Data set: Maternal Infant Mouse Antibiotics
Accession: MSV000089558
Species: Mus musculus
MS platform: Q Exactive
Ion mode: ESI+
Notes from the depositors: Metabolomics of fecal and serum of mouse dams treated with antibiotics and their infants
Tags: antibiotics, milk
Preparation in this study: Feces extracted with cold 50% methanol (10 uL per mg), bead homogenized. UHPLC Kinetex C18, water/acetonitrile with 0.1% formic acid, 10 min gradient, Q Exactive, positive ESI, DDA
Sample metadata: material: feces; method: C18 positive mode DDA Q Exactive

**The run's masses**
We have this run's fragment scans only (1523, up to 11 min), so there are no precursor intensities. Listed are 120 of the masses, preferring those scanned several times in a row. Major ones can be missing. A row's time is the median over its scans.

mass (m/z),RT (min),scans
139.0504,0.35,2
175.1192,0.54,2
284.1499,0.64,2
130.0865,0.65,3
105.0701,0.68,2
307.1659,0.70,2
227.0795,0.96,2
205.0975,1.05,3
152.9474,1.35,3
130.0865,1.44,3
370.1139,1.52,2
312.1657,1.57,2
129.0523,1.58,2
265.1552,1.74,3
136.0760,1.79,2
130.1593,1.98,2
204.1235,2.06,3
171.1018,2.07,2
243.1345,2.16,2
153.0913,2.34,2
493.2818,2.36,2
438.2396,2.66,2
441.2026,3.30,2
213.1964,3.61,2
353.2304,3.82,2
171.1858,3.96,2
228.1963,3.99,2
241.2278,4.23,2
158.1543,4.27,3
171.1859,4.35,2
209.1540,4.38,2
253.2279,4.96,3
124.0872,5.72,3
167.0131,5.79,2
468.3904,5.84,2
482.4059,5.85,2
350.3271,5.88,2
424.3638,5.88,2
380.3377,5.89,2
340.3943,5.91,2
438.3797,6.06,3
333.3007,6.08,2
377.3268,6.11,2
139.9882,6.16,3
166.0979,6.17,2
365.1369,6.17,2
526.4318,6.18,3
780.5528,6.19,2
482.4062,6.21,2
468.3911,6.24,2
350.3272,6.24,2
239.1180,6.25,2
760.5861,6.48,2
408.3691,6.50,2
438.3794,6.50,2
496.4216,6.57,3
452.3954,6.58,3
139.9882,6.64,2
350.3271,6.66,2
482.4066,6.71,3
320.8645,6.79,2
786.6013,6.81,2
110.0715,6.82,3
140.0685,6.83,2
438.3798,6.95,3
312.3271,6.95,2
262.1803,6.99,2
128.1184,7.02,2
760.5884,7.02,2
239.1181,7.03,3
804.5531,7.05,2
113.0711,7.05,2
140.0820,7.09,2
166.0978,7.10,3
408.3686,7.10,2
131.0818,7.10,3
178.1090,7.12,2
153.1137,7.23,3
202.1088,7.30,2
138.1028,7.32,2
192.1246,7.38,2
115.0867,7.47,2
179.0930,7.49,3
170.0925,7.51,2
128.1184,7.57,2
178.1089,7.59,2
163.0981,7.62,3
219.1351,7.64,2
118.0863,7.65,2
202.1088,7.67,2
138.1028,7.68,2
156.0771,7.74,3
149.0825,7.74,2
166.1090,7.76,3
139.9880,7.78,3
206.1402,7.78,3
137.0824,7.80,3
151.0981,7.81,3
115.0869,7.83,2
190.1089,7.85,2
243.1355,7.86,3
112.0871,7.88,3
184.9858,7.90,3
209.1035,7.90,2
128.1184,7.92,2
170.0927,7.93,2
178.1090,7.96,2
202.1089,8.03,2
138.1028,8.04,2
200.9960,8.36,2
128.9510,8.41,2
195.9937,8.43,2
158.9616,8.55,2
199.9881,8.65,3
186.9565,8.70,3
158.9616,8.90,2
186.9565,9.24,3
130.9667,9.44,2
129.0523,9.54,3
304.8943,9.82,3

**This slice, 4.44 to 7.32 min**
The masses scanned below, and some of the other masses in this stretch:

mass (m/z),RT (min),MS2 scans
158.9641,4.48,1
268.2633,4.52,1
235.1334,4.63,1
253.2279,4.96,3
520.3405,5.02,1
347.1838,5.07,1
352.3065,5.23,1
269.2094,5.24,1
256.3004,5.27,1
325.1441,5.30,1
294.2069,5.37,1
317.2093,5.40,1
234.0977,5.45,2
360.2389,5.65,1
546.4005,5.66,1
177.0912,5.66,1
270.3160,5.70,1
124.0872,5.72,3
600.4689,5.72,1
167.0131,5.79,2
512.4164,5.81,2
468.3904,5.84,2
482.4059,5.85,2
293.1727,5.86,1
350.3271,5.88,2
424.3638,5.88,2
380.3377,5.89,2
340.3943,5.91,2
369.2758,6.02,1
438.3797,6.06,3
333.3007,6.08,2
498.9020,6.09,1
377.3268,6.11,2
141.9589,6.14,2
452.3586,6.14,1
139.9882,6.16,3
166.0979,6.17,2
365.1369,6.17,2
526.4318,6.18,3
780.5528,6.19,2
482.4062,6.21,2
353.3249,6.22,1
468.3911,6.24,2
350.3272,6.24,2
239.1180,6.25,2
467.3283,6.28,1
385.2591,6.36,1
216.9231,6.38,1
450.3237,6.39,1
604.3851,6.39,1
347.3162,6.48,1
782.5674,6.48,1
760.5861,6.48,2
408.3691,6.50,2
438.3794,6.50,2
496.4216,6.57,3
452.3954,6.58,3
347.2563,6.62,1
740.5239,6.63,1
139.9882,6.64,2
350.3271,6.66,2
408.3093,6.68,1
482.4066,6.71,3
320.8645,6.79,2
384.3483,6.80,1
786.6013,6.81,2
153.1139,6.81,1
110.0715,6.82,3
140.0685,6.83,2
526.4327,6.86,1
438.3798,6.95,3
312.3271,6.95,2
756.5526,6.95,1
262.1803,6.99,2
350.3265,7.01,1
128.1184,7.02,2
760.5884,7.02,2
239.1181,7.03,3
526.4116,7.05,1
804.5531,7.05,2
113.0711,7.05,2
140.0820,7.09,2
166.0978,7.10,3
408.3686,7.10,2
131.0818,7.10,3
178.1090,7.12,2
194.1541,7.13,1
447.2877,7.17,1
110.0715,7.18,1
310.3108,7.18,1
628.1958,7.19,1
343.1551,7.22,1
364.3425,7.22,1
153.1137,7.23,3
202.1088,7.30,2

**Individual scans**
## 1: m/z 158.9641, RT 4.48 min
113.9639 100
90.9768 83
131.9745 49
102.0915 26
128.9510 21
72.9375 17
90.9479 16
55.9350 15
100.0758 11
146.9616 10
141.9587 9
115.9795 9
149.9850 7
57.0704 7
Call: Likely salt cluster ion. (p = 0.80)

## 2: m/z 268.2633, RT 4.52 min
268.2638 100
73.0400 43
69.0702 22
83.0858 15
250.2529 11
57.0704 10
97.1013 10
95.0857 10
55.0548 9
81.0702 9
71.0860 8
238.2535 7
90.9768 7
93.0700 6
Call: Best ion formula, uncertain: C17H34NO+. Another ion of the same compound would help confirm this. (p = 0.52).
Assigned peaks: 268.2638: C17H34NO+ precursor | 250.2529: C17H32N+ (H2O lost) | 238.2535: C16H32N+ (CH2O lost) | 97.1013: C7H13+ (C10H21NO lost) | 95.0857: C7H11+ (C10H23NO lost) | 93.0700: C7H9+ | 83.0858: C6H11+ (C11H23NO lost) | 81.0702: C6H9+ (C11H25NO lost) | 71.0860: C5H11+ (C12H23NO lost) | 69.0702: C5H9+ (C12H25NO lost) | 57.0704: C4H9+ | 55.0548: C4H7+

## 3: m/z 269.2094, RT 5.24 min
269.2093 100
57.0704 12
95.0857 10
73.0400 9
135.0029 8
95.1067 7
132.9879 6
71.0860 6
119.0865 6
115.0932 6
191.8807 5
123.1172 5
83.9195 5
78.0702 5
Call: The ion is C14H30NaO3+. Another ion of the same compound would help confirm this.

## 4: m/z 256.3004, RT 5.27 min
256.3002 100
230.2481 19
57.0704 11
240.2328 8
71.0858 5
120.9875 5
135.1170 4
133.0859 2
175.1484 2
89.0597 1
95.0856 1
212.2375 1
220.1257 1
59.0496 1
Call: Best ion formula, uncertain: C17H38N+.

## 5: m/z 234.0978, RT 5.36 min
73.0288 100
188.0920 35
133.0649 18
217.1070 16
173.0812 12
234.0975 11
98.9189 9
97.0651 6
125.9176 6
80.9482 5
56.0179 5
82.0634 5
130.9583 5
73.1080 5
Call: The ion is C9H16NO6+. This scan alone may not settle the call. (p = 0.95).
Chance of each structure for C9H15NO6 [M+H]+: 0.15 2-[bis(2-formyloxyethyl)amino]ethyl formate, O=COCCN(CCOC=O)CCOC=O | 0.04 2-[(1-carboxy-2-methylpropyl)amino]butanedioic acid, CC(C)C(NC(CC(=O)O)C(=O)O)C(=O)O | 0.03 2-[[(1S)-1-carboxyethyl]amino]hexanedioic acid, CC(NC(CCCC(=O)O)C(=O)O)C(=O)O | 0.78 not listed
Assigned peaks: 234.0975: C9H16NO6+ precursor | 188.0920: C8H14NO4+ (CH2O2 lost) | 173.0812: C8H13O4+ (CH3NO2 lost) | 97.0651: C6H9O+ (C3H7NO5 lost) | 73.0288: C3H5O2+ (C6H11NO4 lost)

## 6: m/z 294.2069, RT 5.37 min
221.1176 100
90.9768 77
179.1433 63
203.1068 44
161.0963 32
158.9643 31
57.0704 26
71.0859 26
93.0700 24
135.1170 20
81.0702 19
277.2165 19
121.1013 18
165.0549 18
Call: C17H28NO3+; most likely C17H24O3 as [M+NH4]+. No structure assigned. (p = 0.81).
Assigned peaks: 221.1176: C13H17O3+ (C4H11N lost) | 179.1433: C12H19O+ (C5H9NO2 lost) | 165.0549: C9H9O3+ (C8H19N lost) | 161.0963: C11H13O+ (C6H15NO2 lost) | 135.1170: C10H15+ (C7H13NO3 lost) | 121.1013: C9H13+ (C8H15NO3 lost) | 93.0700: C7H9+ | 81.0702: C6H9+ | 71.0859: C5H11+ | 57.0704: C4H9+

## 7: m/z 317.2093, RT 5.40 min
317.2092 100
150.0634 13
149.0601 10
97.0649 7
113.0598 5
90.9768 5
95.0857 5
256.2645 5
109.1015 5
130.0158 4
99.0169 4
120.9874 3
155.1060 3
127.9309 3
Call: The ion is C18H30NaO3+. Another ion of the same compound would help confirm this.

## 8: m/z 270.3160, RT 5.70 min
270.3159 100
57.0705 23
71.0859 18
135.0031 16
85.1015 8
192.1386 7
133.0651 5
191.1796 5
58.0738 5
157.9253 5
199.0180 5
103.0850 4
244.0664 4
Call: The ion is C18H40N+. This scan alone may not settle the call.

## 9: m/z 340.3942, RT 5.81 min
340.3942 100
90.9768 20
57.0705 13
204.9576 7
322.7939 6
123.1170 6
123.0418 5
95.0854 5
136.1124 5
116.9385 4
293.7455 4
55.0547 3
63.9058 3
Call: Small ions: 136.1124 C9H14N+, 123.1170 C9H15+, 95.0854 C7H11+, 55.0547 C4H7+. No confident formula. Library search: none.

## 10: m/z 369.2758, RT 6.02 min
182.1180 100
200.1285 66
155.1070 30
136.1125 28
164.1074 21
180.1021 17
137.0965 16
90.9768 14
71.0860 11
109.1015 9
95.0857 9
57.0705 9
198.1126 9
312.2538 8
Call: Best ion formula, uncertain: C20H37N2O4+. (p = 0.54).
Assigned peaks: 312.2538: C18H34NO3+ (C2H3NO lost) | 200.1285: C10H18NO3+ (C10H19NO lost) | 198.1126: C10H16NO3+ (C10H21NO lost) | 182.1180: C10H16NO2+ (C10H21NO2 lost) | 180.1021: C10H14NO2+ (C10H23NO2 lost) | 164.1074: C10H14NO+ | 155.1070: C9H15O2+ | 137.0965: C9H13O+ | 136.1125: C9H14N+ | 109.1015: C8H13+ | 95.0857: C7H11+ | 71.0860: C5H11+ | 57.0705: C4H9+

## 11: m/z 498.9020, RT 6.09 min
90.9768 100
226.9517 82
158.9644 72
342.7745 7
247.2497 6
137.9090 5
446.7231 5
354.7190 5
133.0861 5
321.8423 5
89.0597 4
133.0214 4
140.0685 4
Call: Likely salt cluster ion. (p = 0.96)

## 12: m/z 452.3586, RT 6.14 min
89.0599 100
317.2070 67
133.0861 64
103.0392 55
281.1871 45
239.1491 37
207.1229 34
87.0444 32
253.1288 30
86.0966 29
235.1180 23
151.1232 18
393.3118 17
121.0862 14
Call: Best ion formula, uncertain: C23H50NO7+. (p = 0.78).
Assigned peaks: 253.1288: C10H21O7+ (C13H29N lost) | 239.1491: C10H23O6+ | 235.1180: C10H19O6+ | 207.1229: C9H19O5+ | 133.0861: C6H13O3+ | 121.0862: C5H13O3+ | 103.0392: C4H7O3+ | 89.0599: C4H9O2+ | 87.0444: C4H7O2+

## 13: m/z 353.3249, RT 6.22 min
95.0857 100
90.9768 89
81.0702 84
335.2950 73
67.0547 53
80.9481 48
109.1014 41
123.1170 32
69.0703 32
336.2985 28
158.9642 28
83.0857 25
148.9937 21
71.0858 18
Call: A weak lead: NAE 20:2, C22H41NO2, [M+H]+. The selected precursor is its M+1 isotope peak. (p = 0.53)

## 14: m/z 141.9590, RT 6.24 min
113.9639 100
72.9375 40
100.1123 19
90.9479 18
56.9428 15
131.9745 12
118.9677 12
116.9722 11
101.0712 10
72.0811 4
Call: Likely inorganic or metal-containing ion. (p = 0.80)

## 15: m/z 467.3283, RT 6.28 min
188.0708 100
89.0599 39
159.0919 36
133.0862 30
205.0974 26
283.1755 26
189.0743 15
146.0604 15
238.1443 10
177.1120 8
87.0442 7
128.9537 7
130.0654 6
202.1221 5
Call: A weak lead: FA 18:2 amide of tryptophan, C29H42N2O3, [M+H]+. (p = 0.63).
Assigned peaks: 238.1443: C13H20NO3+ | 205.0974: C11H13N2O2+ | 202.1221: C13H16NO+ | 188.0708: C11H10NO2+ | 159.0919: C10H11N2+ | 146.0604: C9H8NO+ | 130.0654: C9H8N+ | 87.0442: C4H7O2+

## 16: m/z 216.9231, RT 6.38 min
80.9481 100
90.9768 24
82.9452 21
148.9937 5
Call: Probably not a sample metabolite as such: salt cluster ion, C2O2ClF3Na3+. (p = 0.97)

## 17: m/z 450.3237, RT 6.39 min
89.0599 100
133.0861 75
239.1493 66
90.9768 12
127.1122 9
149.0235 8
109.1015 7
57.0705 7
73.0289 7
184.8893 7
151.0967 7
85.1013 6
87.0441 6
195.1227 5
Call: Best ion formula, uncertain: C26H44NO5+. (p = 0.57).
Assigned peaks: 195.1227: C8H19O5+ | 151.0967: C6H15O4+ | 149.0235: C8H5O3+ | 127.1122: C8H15O+ | 109.1015: C8H13+ | 87.0441: C4H7O2+ | 85.1013: C6H13+ | 73.0289: C3H5O2+ | 57.0705: C4H9+

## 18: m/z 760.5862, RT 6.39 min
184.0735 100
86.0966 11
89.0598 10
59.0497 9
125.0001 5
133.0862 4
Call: [M+H]+ of PC 34:1, C42H82NO8P (rule-based lipid annotation).
Assigned peaks: 184.0735: C5H15NO4P+ | 125.0001: C2H6O4P+ | 86.0966: C5H12N+ | 59.0497: C3H7O+

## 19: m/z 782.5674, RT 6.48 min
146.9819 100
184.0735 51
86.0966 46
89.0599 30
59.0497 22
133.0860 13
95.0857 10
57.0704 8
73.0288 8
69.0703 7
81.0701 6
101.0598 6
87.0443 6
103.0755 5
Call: Elutes with scan 18, and together they fit one molecule, C42H82NO8P, as [M+H]+ there and [M+Na]+ here. So this ion is probably C42H82NNaO8P+.
Assigned peaks: 146.9819: C2H5NaO4P+ | 103.0755: C5H11O2+ | 101.0598: C5H9O2+ | 95.0857: C7H11+ | 87.0443: C4H7O2+ | 86.0966: C5H12N+ | 81.0701: C6H9+ | 73.0288: C3H5O2+ | 69.0703: C5H9+ | 59.0497: C3H7O+ | 57.0704: C4H9+

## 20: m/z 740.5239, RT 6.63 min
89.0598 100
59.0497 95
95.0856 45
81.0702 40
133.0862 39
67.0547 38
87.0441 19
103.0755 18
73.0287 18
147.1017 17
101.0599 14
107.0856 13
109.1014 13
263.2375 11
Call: Best ion formula, uncertain: C41H75NO8P+. (p = 0.80). Likely class: Glycerophospholipids.
Assigned peaks: 263.2375: C18H31O+ | 147.1017: C7H15O3+ | 109.1014: C8H13+ | 107.0856: C8H11+ | 103.0755: C5H11O2+ | 101.0599: C5H9O2+ | 95.0856: C7H11+ | 87.0441: C4H7O2+ | 81.0702: C6H9+ | 73.0287: C3H5O2+ | 67.0547: C5H7+ | 59.0497: C3H7O+

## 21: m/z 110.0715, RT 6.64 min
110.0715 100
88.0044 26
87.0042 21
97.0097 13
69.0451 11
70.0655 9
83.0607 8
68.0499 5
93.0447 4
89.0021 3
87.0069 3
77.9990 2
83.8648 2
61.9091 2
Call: The ion is C5H8N3+. This scan alone may not settle the call.

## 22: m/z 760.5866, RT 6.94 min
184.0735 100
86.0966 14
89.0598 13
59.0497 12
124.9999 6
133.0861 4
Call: Fragments are those of a phosphatidylcholine. Mass fits PC 34:1, C42H82NO8P, as [M+H]+.
Assigned peaks: 184.0735: C5H15NO4P+ | 124.9999: C2H6O4P+ | 86.0966: C5H12N+ | 59.0497: C3H7O+

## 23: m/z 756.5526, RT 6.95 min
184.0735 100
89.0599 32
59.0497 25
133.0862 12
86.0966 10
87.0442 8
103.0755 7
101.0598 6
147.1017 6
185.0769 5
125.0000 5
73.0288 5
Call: Best ion formula, uncertain: C40H80NNaO8P+. (p = 0.68). Likely class: Glycerophospholipids.
Assigned peaks: 147.1017: C7H15O3+ | 103.0755: C5H11O2+ | 101.0598: C5H9O2+ | 87.0442: C4H7O2+ | 86.0966: C5H12N+ | 73.0288: C3H5O2+ | 59.0497: C3H7O+

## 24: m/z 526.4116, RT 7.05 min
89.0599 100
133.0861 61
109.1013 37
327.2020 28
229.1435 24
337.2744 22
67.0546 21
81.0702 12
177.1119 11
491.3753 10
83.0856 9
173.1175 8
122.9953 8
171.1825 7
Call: Best ion formula, uncertain: C30H56NO6+. Another ion of the same compound would help confirm this. (p = 0.66).
Assigned peaks: 491.3753: C30H51O5+ (H2O + NH3 lost) | 337.2744: C21H37O3+ (C9H19NO3 lost) | 229.1435: C12H21O4+ | 173.1175: C9H17O3+ | 109.1013: C8H13+ | 83.0856: C6H11+ | 81.0702: C6H9+ | 67.0546: C5H7+

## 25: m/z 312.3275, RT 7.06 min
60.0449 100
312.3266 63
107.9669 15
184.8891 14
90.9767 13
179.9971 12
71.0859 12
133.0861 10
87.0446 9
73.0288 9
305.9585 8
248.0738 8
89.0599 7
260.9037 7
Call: C20H42NO+; most likely C20H41NO as [M+H]+. No structure assigned. This scan alone may not settle the call. (p = 0.86).
Assigned peaks: 312.3266: C20H42NO+ precursor | 71.0859: C5H11+ | 60.0449: C2H6NO+

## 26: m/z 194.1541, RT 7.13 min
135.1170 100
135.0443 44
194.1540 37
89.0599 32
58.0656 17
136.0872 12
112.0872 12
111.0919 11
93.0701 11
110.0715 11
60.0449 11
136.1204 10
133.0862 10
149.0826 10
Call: The ion is C12H20NO+. This scan alone may not settle the call.

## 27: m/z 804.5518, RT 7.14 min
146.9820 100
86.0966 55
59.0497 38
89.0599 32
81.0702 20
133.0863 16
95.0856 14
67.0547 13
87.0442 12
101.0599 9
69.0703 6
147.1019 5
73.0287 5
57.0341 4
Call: This mass peaks at the same time as that of scan 22, and together they fit one molecule, C42H82NO8P, as [M+H]+ there and [M+2Na-H]+ here. Going by this scan only: Best ion formula, uncertain: C44H80NNaO8P+. (p = 0.88).
Assigned peaks: 147.1019: C7H15O3+ | 146.9820: C2H5NaO4P+ | 101.0599: C5H9O2+ | 95.0856: C7H11+ | 87.0442: C4H7O2+ | 86.0966: C5H12N+ | 81.0702: C6H9+ | 73.0287: C3H5O2+ | 69.0703: C5H9+ | 67.0547: C5H7+ | 59.0497: C3H7O+ | 57.0341: C3H5O+

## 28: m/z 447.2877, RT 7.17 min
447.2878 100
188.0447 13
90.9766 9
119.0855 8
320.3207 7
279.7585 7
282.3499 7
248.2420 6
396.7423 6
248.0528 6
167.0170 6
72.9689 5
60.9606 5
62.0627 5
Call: The ion is C28H40NaO3+. Another ion of the same compound would help confirm this.

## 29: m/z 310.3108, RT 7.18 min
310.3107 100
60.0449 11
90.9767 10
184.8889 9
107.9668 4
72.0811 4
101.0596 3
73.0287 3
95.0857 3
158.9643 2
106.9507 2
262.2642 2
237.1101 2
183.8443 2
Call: Best ion formula, uncertain: C20H40NO+. This scan alone may not settle the call.

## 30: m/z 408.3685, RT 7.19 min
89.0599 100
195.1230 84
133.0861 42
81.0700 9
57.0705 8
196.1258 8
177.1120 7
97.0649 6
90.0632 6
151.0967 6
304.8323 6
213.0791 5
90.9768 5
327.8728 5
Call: Tentatively 2-[2-[2-(2-tetradecoxyethoxy)ethoxy]ethoxy]ethanol, CCCCCCCCCCCCCCOCCOCCOCCOCCO or a related isomer (C22H46O5, [M+NH4]+). (p = 0.62). Likely class: Organooxygen compounds.
Assigned peaks: 195.1230: C8H19O5+ | 151.0967: C6H15O4+ | 97.0649: C6H9O+ | 81.0700: C6H9+ | 57.0705: C4H9+

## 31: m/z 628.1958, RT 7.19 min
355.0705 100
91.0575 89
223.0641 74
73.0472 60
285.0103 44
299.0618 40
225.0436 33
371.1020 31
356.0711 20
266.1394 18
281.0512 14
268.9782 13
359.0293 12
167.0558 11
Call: No confident formula. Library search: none.

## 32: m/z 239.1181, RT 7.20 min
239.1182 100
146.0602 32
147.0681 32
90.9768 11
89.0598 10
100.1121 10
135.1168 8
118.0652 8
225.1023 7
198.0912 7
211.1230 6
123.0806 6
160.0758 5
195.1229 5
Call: C15H15N2O+; most likely C15H14N2O as [M+H]+. No structure assigned. This scan alone may not settle the call. (p = 0.72).
Assigned peaks: 239.1182: C15H15N2O+ precursor | 225.1023: C14H13N2O+ (CH2 lost) | 211.1230: C14H15N2+ (CO lost) | 198.0912: C13H12NO+ (C2H3N lost) | 160.0758: C10H10NO+ (C5H5N lost) | 147.0681: C9H9NO+• | 146.0602: C9H8NO+ (C6H7N lost) | 123.0806: C8H11O+ (C7H4N2 lost) | 118.0652: C8H8N+ (C7H7NO lost)

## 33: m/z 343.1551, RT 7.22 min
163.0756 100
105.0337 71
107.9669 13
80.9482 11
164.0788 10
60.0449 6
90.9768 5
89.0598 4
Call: [M+H]+ of C20H22O5; best candidate, uncertain: Di(propylene glycol) dibenzoate, CC(COCC(C)OC(=O)c1ccccc1)OC(=O)c1ccccc1. This scan alone may not settle the call. (p = 0.52).
Chance of each structure for C20H22O5 [M+H]+: 0.52 Di(propylene glycol) dibenzoate, CC(COCC(C)OC(=O)c1ccccc1)OC(=O)c1ccccc1 | 0.07 2-(2-benzoyloxypropoxy)propyl benzoate, CC(COC(=O)c1ccccc1)OCC(C)OC(=O)c1ccccc1 | 0.04 3-(3-benzoyloxypropoxy)propyl benzoate, O=C(OCCCOCCCOC(=O)c1ccccc1)c1ccccc1 | 0.37 not listed
Assigned peaks: 163.0756: C10H11O2+ (C10H12O3 lost) | 105.0337: C7H5O+

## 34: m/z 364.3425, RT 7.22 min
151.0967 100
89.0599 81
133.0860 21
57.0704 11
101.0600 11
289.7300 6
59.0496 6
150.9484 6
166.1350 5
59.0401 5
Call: C20H46NO4+; most likely C20H42O4 as [M+NH4]+. No structure assigned. (p = 0.78). Likely class: Organooxygen compounds.
Chance of each structure for C20H42O4 [M+NH4]+: 0.51 2-[2-(2-tetradecoxyethoxy)ethoxy]ethanol, CCCCCCCCCCCCCCOCCOCCOCCO | 0.05 2-[2-(2-tetradecan-2-yloxyethoxy)ethoxy]ethanol, CCCCCCCCCCCCC(C)OCCOCCOCCO | 0.44 not listed
Assigned peaks: 151.0967: C6H15O4+ | 101.0600: C5H9O2+ | 59.0496: C3H7O+ | 57.0704: C4H9+

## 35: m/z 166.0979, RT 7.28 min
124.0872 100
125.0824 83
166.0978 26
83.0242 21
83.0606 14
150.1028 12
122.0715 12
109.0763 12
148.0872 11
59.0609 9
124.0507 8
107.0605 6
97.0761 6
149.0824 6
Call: C8H12N3O+; most likely C8H11N3O as [M+H]+. No structure assigned. (p = 0.86).
Chance of each structure for C8H11N3O [M+H]+: 0.09 N-(2,5-dimethylpyrimidin-4-yl)acetamide, CC(=O)Nc1nc(C)ncc1C (in silico) | 0.04 CC(=O)Nc1cnc(C)nc1C (in silico) | 0.04 CC(=O)Nc1nc(C)cnc1C (in silico) | 0.83 not listed
Assigned peaks: 166.0978: C8H12N3O+ precursor | 148.0872: C8H10N3+ (H2O lost) | 124.0872: C6H10N3+ (C2H2O lost) | 124.0507: C5H6N3O+ (C3H6 lost) | 122.0715: C6H8N3+ (C2H4O lost) | 109.0763: C6H9N2+ (C2H3NO lost) | 107.0605: C6H7N2+ (C2H5NO lost) | 97.0761: C5H9N2+ (C3H3NO lost) | 83.0606: C4H7N2+ (C4H5NO lost) | 83.0242: C3H3N2O+ (C5H9N lost) | 59.0609: C2H7N2+ (C6H5NO lost)

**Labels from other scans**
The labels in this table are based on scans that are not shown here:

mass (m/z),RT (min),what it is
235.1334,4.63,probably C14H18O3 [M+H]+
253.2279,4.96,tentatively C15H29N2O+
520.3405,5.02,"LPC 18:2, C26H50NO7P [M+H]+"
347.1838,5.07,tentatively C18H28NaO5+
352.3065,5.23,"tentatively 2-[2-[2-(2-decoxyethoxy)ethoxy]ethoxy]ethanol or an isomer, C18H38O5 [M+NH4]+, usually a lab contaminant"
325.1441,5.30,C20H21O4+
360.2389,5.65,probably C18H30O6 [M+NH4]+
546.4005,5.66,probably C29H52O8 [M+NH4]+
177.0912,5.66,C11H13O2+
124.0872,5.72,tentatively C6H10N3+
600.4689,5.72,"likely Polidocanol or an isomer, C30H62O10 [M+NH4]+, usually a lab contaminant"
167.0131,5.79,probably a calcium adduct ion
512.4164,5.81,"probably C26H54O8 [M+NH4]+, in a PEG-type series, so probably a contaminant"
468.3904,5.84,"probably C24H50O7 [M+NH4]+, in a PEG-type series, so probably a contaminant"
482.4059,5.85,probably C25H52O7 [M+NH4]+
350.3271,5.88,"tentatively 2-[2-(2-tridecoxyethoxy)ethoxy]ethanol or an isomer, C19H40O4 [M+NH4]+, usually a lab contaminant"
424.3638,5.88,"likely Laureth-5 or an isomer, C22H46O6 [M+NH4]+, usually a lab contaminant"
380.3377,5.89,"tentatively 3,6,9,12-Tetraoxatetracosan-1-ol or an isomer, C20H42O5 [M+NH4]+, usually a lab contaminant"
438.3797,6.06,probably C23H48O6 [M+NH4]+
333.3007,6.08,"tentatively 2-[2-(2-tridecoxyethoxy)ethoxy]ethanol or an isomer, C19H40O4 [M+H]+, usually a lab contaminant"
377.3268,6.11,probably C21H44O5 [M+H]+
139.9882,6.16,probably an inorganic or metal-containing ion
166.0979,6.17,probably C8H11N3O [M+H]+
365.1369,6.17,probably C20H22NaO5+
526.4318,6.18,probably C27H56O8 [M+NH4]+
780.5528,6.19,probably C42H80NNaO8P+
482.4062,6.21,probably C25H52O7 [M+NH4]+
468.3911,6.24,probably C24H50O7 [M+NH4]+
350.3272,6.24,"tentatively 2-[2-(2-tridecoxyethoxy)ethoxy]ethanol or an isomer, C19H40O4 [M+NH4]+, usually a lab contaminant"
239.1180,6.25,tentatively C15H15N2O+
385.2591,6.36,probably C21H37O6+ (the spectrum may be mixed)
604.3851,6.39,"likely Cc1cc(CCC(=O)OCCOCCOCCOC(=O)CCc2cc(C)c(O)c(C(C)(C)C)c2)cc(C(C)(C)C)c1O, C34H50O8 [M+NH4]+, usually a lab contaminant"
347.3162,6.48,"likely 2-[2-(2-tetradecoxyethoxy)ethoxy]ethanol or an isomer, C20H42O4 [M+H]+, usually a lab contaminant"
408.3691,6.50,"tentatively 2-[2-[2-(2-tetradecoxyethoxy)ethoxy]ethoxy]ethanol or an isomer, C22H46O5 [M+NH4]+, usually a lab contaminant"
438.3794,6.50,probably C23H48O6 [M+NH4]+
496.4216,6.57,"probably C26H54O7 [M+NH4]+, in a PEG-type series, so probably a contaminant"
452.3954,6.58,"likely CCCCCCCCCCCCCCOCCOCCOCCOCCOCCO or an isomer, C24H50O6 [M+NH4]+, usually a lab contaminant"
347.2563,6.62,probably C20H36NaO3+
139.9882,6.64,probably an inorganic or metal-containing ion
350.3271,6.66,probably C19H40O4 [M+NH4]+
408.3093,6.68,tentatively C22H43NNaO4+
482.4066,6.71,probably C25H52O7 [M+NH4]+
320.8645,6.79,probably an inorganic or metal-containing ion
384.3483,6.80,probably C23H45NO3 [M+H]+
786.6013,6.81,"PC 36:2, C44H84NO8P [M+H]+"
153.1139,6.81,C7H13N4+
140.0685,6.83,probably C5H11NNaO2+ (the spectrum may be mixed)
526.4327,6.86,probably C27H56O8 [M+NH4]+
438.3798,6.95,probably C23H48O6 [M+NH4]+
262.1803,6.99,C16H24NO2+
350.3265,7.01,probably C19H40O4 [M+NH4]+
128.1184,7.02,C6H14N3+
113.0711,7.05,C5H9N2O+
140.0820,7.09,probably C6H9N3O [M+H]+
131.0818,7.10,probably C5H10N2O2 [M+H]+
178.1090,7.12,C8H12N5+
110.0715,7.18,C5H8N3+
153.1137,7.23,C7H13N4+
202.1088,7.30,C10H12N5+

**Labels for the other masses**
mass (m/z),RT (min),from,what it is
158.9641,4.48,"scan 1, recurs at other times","probably a salt cluster ion (perhaps background, or a peak's tail)"
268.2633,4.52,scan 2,tentatively C17H34NO+
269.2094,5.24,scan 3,probably C14H30NaO3+
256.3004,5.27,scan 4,tentatively C17H38N+
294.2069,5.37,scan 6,probably C17H24O3 [M+NH4]+
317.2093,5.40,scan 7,probably C18H30NaO3+
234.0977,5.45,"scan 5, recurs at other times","probably C9H16NO6+ (perhaps background, or a peak's tail)"
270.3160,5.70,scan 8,probably C18H40N+
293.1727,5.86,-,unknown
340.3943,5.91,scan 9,unknown
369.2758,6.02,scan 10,tentatively C20H37N2O4+
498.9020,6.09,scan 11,probably a salt cluster ion
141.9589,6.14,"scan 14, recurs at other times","probably an inorganic or metal-containing ion (perhaps background, or a peak's tail)"
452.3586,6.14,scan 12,tentatively C23H50NO7+
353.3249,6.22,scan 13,perhaps an isotope peak of C22H42NO2+
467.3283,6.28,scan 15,"tentatively FA 18:2 amide of tryptophan, C29H42N2O3 [M+H]+"
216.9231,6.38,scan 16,probably a salt cluster ion
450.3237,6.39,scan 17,tentatively C26H44NO5+
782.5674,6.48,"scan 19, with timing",probably [M+Na]+ of the molecule that gives 760.5861 (PC 34:1)
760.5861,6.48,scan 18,"PC 34:1, C42H82NO8P [M+H]+"
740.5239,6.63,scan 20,tentatively C41H75NO8P+
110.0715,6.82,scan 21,probably C5H8N3+
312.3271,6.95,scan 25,probably C20H41NO [M+H]+
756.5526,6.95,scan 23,tentatively C40H80NNaO8P+
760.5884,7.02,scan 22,"PC 34:1, C42H82NO8P [M+H]+"
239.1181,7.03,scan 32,probably C15H14N2O [M+H]+
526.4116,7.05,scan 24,tentatively C30H56NO6+
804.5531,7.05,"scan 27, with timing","tentatively C44H80NNaO8P+, though it may just be [M+2Na-H]+ of the molecule that gives 760.5884 (PC 34:1)"
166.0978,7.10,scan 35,probably C8H11N3O [M+H]+
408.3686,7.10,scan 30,"tentatively 2-[2-[2-(2-tetradecoxyethoxy)ethoxy]ethoxy]ethanol or an isomer, C22H46O5 [M+NH4]+, usually a lab contaminant"
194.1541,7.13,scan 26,probably C12H20NO+
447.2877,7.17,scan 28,probably C28H40NaO3+
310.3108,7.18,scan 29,tentatively C20H40NO+
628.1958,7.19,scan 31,unknown
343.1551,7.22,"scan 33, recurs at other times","tentatively Di(propylene glycol) dibenzoate, C20H22O5 [M+H]+, usually a lab contaminant (perhaps background, or a peak's tail)"
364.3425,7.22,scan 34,probably C20H42O4 [M+NH4]+

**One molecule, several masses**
- At 6.48 min, 2 masses probably come from one molecule, PC 34:1 (C42H82NO8P): 760.5861 [M+H]+ and 782.5674 [M+Na]+.